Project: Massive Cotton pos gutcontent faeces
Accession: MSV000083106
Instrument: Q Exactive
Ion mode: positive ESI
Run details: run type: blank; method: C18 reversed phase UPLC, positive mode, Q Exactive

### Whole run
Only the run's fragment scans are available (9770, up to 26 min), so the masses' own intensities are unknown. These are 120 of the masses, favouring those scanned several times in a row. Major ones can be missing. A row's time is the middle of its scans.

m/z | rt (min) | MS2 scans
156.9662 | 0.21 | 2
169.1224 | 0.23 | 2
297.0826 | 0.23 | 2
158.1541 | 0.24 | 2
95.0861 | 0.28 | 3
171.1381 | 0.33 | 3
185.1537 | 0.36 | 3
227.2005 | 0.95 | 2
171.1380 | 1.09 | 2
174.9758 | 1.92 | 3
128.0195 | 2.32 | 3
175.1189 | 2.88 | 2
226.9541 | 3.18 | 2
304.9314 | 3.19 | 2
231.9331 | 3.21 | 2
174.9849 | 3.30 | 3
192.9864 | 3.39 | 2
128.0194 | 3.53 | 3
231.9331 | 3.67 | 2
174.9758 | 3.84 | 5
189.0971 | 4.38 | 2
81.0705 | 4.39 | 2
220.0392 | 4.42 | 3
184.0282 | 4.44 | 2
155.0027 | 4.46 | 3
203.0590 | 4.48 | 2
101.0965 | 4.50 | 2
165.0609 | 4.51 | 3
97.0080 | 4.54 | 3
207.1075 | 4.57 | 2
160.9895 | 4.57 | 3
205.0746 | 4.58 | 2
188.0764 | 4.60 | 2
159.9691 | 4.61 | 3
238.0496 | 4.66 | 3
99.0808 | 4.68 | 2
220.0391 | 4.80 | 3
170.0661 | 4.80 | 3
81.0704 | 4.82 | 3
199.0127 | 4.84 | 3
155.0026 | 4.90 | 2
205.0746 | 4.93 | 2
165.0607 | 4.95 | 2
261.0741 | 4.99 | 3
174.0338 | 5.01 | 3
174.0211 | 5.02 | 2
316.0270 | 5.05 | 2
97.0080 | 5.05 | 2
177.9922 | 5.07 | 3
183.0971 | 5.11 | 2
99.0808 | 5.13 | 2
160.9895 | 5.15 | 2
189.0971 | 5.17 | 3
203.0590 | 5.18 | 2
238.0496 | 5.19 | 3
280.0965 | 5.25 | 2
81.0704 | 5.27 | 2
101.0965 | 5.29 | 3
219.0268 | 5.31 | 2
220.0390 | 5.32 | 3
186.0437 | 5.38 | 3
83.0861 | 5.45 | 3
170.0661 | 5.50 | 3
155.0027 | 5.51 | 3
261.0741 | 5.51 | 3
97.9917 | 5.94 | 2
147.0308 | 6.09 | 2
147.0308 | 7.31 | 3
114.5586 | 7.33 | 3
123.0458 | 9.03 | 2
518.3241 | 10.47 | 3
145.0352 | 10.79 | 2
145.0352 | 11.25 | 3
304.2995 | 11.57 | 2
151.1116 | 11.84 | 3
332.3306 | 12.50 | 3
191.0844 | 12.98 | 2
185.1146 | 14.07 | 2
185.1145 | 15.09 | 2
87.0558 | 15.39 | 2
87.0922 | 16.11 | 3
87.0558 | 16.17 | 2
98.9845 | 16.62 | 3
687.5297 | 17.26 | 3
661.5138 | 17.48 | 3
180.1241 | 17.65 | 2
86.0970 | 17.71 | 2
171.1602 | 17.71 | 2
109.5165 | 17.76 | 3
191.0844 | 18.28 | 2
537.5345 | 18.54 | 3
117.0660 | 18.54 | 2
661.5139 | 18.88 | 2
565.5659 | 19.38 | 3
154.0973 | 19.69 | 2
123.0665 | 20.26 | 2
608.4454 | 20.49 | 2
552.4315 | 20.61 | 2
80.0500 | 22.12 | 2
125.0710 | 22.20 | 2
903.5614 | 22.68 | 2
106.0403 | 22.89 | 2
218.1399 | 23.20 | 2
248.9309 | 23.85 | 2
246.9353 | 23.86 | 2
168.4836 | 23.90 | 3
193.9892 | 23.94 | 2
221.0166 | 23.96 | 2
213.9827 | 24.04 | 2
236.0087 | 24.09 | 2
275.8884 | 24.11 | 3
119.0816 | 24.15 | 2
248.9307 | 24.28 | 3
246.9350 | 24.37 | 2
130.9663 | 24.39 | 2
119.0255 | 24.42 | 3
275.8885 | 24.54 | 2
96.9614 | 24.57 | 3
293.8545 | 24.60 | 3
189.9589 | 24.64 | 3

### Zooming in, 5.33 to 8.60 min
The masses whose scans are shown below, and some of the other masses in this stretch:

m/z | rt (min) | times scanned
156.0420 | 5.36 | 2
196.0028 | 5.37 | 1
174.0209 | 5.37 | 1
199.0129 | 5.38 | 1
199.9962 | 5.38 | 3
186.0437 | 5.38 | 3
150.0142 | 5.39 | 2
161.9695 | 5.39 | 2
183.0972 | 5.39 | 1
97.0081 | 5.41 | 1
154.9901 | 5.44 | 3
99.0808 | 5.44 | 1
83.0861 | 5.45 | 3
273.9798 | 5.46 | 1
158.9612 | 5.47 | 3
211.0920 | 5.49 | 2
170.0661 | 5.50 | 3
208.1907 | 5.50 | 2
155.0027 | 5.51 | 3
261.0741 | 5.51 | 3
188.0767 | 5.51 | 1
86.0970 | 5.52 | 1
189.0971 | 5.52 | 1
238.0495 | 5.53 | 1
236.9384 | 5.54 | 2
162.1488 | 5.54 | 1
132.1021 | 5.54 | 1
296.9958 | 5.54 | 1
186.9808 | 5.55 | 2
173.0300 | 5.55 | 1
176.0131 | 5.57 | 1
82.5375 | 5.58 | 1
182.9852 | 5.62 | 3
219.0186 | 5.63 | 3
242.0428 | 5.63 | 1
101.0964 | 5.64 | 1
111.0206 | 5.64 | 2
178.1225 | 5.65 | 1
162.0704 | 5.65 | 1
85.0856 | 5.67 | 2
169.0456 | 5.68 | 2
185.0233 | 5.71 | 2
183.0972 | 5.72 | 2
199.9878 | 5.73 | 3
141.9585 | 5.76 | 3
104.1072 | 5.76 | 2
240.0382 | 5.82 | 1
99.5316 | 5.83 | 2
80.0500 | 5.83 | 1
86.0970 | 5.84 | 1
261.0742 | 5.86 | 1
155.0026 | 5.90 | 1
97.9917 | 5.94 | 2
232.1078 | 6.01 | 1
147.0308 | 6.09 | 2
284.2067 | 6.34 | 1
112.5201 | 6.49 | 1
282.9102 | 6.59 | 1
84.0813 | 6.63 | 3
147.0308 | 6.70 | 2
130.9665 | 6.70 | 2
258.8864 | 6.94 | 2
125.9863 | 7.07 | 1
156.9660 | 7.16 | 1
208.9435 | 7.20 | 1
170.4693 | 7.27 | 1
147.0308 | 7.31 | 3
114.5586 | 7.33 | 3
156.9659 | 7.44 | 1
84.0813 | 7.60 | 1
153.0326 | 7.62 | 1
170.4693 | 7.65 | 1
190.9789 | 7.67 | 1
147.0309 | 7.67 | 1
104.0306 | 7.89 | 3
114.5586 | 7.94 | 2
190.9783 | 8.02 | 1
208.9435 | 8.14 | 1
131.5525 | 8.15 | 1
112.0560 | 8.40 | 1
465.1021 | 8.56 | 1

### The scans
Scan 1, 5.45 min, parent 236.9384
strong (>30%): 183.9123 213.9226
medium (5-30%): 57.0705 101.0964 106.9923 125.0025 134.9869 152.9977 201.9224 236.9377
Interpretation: Reads as inorganic or metal-containing ion.

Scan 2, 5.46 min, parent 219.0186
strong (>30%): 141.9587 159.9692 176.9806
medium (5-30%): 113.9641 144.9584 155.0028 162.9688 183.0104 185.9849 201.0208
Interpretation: Reads as inorganic or metal-containing ion.

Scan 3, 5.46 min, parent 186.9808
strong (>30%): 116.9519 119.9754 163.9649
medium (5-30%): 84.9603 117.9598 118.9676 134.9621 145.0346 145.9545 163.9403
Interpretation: Reads as inorganic or metal-containing ion.

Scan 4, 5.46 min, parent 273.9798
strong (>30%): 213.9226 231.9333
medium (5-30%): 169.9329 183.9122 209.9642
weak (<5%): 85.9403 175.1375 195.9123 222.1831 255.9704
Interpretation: Reads as inorganic or metal-containing ion.

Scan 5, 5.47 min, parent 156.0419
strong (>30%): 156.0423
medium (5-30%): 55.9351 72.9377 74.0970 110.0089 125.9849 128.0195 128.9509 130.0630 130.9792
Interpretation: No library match. Formula: undetermined.

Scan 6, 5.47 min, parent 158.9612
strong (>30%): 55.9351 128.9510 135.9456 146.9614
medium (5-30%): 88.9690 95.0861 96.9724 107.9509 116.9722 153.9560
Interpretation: Reads as inorganic or metal-containing ion.

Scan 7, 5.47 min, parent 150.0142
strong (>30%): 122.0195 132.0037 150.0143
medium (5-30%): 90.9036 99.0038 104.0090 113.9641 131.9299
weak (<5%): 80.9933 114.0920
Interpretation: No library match. Formula: undetermined. Losses from the precursor: H2O to 132.0037, CO to 122.0195, CH2O2 to 104.0090.

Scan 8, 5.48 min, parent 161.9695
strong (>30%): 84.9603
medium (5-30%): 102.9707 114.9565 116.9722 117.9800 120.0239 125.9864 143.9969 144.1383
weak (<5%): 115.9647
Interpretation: Reads as inorganic or metal-containing ion.

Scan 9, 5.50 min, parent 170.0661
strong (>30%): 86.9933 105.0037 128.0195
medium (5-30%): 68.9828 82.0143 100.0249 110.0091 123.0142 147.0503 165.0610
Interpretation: Reads as magnesium adduct ion (MgC6H12NO3+).

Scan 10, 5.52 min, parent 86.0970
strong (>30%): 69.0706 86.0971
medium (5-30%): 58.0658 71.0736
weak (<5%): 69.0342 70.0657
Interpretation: Likely formula C5H11N ([M+H]+, ion C5H12N+).
Peak formulas, by exact mass: m/z 86.0971 C5H12N+ (precursor); m/z 70.0657 C4H8N+; m/z 69.0706 C5H9+; m/z 58.0658 C3H8N+
Candidates for C5H11N [M+H]+, with the chance of each: Piperidine, C1CCNCC1 0.39; 3-methylbutan-1-imine, CC(C)CC=N 0.10; 2-methylbutan-1-imine, CCC(C)C=N 0.04; other 0.47

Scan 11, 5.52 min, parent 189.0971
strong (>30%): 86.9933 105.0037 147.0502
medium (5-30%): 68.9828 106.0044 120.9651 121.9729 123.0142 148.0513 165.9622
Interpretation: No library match. Formula: undetermined. Losses from the precursor: C3H6 to 147.0502.

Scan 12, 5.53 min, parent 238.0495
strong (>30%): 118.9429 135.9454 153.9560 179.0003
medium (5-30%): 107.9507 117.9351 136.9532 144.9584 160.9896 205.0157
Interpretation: Reads as inorganic or metal-containing ion.

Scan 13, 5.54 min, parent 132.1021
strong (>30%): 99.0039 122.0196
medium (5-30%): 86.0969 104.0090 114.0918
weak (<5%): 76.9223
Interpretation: Likely formula C6H13NO2 ([M+H]+, ion C6H14NO2+). Much of the strong signal is not assigned to this ion.

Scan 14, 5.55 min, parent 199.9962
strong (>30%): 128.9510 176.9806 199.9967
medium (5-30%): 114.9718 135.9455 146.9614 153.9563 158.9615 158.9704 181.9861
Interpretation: Reads as inorganic or metal-containing ion.

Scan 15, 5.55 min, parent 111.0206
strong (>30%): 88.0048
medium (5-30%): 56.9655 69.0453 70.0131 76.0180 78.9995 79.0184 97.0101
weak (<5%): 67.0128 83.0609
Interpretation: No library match. Formula: undetermined.

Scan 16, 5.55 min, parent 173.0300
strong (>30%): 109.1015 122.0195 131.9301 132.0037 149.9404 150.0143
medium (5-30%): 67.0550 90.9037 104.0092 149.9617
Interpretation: Reads as inorganic or metal-containing ion.

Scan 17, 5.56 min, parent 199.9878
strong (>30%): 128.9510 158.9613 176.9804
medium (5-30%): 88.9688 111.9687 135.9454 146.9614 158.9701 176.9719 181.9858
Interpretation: Reads as inorganic or metal-containing ion.

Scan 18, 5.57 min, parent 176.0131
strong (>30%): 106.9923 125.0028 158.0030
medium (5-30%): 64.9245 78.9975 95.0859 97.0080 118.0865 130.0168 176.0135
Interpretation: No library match. Formula: undetermined. Losses from the precursor: H2O to 158.0030.

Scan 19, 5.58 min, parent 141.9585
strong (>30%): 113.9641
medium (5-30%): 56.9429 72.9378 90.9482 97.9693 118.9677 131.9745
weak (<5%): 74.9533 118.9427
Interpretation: Reads as inorganic or metal-containing ion.

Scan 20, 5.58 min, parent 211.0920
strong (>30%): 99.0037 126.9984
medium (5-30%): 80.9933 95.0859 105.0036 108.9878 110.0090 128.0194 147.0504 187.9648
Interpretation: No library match. Ranked ion formulas (unconfirmed): C8H20O2PS+, score 0.10. By mass alone: 95.0859 C7H11+.

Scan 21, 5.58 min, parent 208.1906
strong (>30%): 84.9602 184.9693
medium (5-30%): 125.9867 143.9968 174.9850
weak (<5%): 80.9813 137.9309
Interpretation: Reads as inorganic or metal-containing ion.

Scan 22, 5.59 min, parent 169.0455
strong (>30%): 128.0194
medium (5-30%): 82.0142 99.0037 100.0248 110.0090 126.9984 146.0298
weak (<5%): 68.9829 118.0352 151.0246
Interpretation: Reads as magnesium adduct ion (MgC5H9N2O3+).

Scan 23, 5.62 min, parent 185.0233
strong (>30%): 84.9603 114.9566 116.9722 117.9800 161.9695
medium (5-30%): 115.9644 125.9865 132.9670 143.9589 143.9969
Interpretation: Reads as inorganic or metal-containing ion.

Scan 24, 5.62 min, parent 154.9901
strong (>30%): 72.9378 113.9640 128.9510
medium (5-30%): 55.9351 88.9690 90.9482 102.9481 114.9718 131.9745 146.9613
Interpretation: Reads as inorganic or metal-containing ion.

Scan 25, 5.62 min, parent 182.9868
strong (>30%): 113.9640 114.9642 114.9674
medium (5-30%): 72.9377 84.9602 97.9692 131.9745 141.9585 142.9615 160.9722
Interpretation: Reads as inorganic or metal-containing ion.

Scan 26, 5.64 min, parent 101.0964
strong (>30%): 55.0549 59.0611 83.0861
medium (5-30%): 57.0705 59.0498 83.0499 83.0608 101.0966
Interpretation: Likely formula C6H12O ([M+H]+, ion C6H13O+).
Peak formulas, by exact mass: m/z 101.0966 C6H13O+ (precursor); m/z 83.0861 C6H11+; m/z 59.0498 C3H7O+; m/z 57.0705 C4H9+; m/z 55.0549 C4H7+
Candidates for C6H12O [M+H]+, with the chance of each: Ethyl isopropyl ketone, CCC(=O)C(C)C 0.12; Methyl isobutyl ketone, CC(=O)CC(C)C 0.03; other 0.85

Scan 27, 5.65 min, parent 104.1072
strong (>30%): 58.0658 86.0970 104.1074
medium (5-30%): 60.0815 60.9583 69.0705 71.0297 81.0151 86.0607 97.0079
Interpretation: Best ion formula, uncertain: C5H14NO+.
Peak formulas, by exact mass: m/z 104.1074 C5H14NO+ (precursor); m/z 86.0970 C5H12N+; m/z 69.0705 C5H9+; m/z 60.0815 C3H10N+; m/z 58.0658 C3H8N+

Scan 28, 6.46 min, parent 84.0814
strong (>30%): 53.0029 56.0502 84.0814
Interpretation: The ion is C5H10N+.
Peak formulas, by exact mass: m/z 84.0814 C5H10N+ (precursor); m/z 56.0502 C3H6N+
Candidates for C5H11NO [M+H-H2O]+, with the chance of each: Isovaleramide, CC(C)CC(N)=O 0.20; N-Butylformamide, CCCCNC=O 0.05; other 0.75

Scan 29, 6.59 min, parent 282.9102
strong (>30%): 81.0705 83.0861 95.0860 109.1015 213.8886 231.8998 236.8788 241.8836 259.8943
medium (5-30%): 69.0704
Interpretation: Reads as inorganic or metal-containing ion.

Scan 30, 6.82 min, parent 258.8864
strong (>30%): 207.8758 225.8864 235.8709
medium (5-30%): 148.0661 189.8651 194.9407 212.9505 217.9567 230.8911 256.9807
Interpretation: Reads as iron adduct ion (Fe2C4H5NO5+).

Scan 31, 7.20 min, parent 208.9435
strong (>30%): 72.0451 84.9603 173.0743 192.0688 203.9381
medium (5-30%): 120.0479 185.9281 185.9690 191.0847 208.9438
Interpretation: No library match. Formula: undetermined.

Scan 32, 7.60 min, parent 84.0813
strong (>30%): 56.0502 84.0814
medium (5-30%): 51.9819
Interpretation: The ion is C5H10N+.
Peak formulas, by exact mass: m/z 84.0814 C5H10N+ (precursor); m/z 56.0502 C3H6N+

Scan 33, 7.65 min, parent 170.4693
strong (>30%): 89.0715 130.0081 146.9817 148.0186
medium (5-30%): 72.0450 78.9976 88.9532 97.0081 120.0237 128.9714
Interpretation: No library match. Formula: undetermined.

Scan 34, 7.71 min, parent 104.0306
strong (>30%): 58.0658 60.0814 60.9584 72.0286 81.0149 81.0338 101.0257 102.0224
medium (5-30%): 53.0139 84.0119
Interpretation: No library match. Formula: undetermined.

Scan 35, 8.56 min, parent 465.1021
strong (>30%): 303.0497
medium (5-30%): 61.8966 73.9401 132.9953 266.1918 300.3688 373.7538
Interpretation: The ion is C21H21O12+.
Peak formulas, by exact mass: m/z 303.0497 C15H11O7+

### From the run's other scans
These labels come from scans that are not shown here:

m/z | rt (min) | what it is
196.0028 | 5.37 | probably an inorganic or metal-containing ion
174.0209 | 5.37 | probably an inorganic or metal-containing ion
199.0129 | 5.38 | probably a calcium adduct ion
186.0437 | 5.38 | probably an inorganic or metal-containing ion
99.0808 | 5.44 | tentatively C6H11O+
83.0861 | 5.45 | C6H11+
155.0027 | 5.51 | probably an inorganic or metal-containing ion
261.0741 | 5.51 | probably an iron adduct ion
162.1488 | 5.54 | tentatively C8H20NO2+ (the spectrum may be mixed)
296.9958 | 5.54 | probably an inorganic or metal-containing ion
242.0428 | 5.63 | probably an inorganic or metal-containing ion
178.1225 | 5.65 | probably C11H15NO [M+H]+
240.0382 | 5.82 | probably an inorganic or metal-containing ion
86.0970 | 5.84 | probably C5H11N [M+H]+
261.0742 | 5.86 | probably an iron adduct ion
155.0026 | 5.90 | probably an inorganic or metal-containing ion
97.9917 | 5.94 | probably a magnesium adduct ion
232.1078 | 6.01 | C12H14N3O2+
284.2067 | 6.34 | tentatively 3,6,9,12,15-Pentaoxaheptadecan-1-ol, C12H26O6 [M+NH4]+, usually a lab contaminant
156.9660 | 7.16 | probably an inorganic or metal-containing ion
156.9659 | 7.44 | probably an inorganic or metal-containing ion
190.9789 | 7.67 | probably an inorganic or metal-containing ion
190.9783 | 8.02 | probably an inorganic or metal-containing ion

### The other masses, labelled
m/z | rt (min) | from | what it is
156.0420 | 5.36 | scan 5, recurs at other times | not assigned (perhaps background, or a peak's tail)
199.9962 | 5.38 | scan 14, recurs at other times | probably an inorganic or metal-containing ion (perhaps background, or a peak's tail)
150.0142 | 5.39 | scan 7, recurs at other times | not assigned (perhaps background, or a peak's tail)
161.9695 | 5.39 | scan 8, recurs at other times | probably an inorganic or metal-containing ion (perhaps background, or a peak's tail)
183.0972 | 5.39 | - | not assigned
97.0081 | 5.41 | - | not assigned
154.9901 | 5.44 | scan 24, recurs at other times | probably an inorganic or metal-containing ion (perhaps background, or a peak's tail)
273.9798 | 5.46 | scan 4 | probably an inorganic or metal-containing ion
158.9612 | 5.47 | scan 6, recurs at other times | probably an inorganic or metal-containing ion (perhaps background, or a peak's tail)
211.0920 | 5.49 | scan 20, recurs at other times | not assigned (perhaps background, or a peak's tail)
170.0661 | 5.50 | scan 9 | probably a magnesium adduct ion
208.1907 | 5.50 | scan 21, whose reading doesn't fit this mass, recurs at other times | not assigned (perhaps background, or a peak's tail)
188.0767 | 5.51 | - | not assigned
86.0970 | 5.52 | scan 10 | probably C5H11N [M+H]+
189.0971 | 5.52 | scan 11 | not assigned
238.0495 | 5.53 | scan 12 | probably an inorganic or metal-containing ion
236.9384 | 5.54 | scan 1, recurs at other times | probably an inorganic or metal-containing ion (perhaps background, or a peak's tail)
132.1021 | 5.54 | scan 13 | probably C6H13NO2 [M+H]+ (the spectrum may be mixed)
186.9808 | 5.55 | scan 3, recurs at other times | probably an inorganic or metal-containing ion (perhaps background, or a peak's tail)
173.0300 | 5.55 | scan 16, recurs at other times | probably an inorganic or metal-containing ion (perhaps background, or a peak's tail)
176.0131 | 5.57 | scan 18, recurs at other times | not assigned (perhaps background, or a peak's tail)
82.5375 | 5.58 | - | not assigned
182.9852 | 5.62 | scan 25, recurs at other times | probably an inorganic or metal-containing ion (perhaps background, or a peak's tail)
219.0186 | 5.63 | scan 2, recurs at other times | probably an inorganic or metal-containing ion (perhaps background, or a peak's tail)
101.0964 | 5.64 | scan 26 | probably C6H12O [M+H]+
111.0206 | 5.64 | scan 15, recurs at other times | not assigned (perhaps background, or a peak's tail)
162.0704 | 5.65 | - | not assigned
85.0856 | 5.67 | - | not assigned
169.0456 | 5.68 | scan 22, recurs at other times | probably a magnesium adduct ion (perhaps background, or a peak's tail)
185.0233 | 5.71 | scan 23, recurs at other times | probably an inorganic or metal-containing ion (perhaps background, or a peak's tail)
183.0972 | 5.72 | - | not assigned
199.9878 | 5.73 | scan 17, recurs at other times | probably an inorganic or metal-containing ion (perhaps background, or a peak's tail)
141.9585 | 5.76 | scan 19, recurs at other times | probably an inorganic or metal-containing ion (perhaps background, or a peak's tail)
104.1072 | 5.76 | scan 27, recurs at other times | tentatively C5H14NO+ (perhaps background, or a peak's tail)
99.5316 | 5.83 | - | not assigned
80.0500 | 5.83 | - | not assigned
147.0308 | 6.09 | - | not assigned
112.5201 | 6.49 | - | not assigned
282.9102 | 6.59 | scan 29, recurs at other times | probably an inorganic or metal-containing ion (perhaps background, or a peak's tail)
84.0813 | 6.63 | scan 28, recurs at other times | C5H10N+ (perhaps background, or a peak's tail)
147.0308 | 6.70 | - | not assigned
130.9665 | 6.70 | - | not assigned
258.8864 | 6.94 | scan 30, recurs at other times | probably an iron adduct ion (perhaps background, or a peak's tail)
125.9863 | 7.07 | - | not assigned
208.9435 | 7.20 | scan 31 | not assigned
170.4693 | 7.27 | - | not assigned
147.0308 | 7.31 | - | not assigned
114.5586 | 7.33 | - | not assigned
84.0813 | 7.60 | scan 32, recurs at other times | C5H10N+ (perhaps background, or a peak's tail)
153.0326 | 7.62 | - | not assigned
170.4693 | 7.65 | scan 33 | not assigned
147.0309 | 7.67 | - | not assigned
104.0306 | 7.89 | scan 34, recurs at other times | not assigned (perhaps background, or a peak's tail)
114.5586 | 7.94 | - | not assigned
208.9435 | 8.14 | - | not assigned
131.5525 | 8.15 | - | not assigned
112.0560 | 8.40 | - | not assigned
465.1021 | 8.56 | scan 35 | C21H21O12+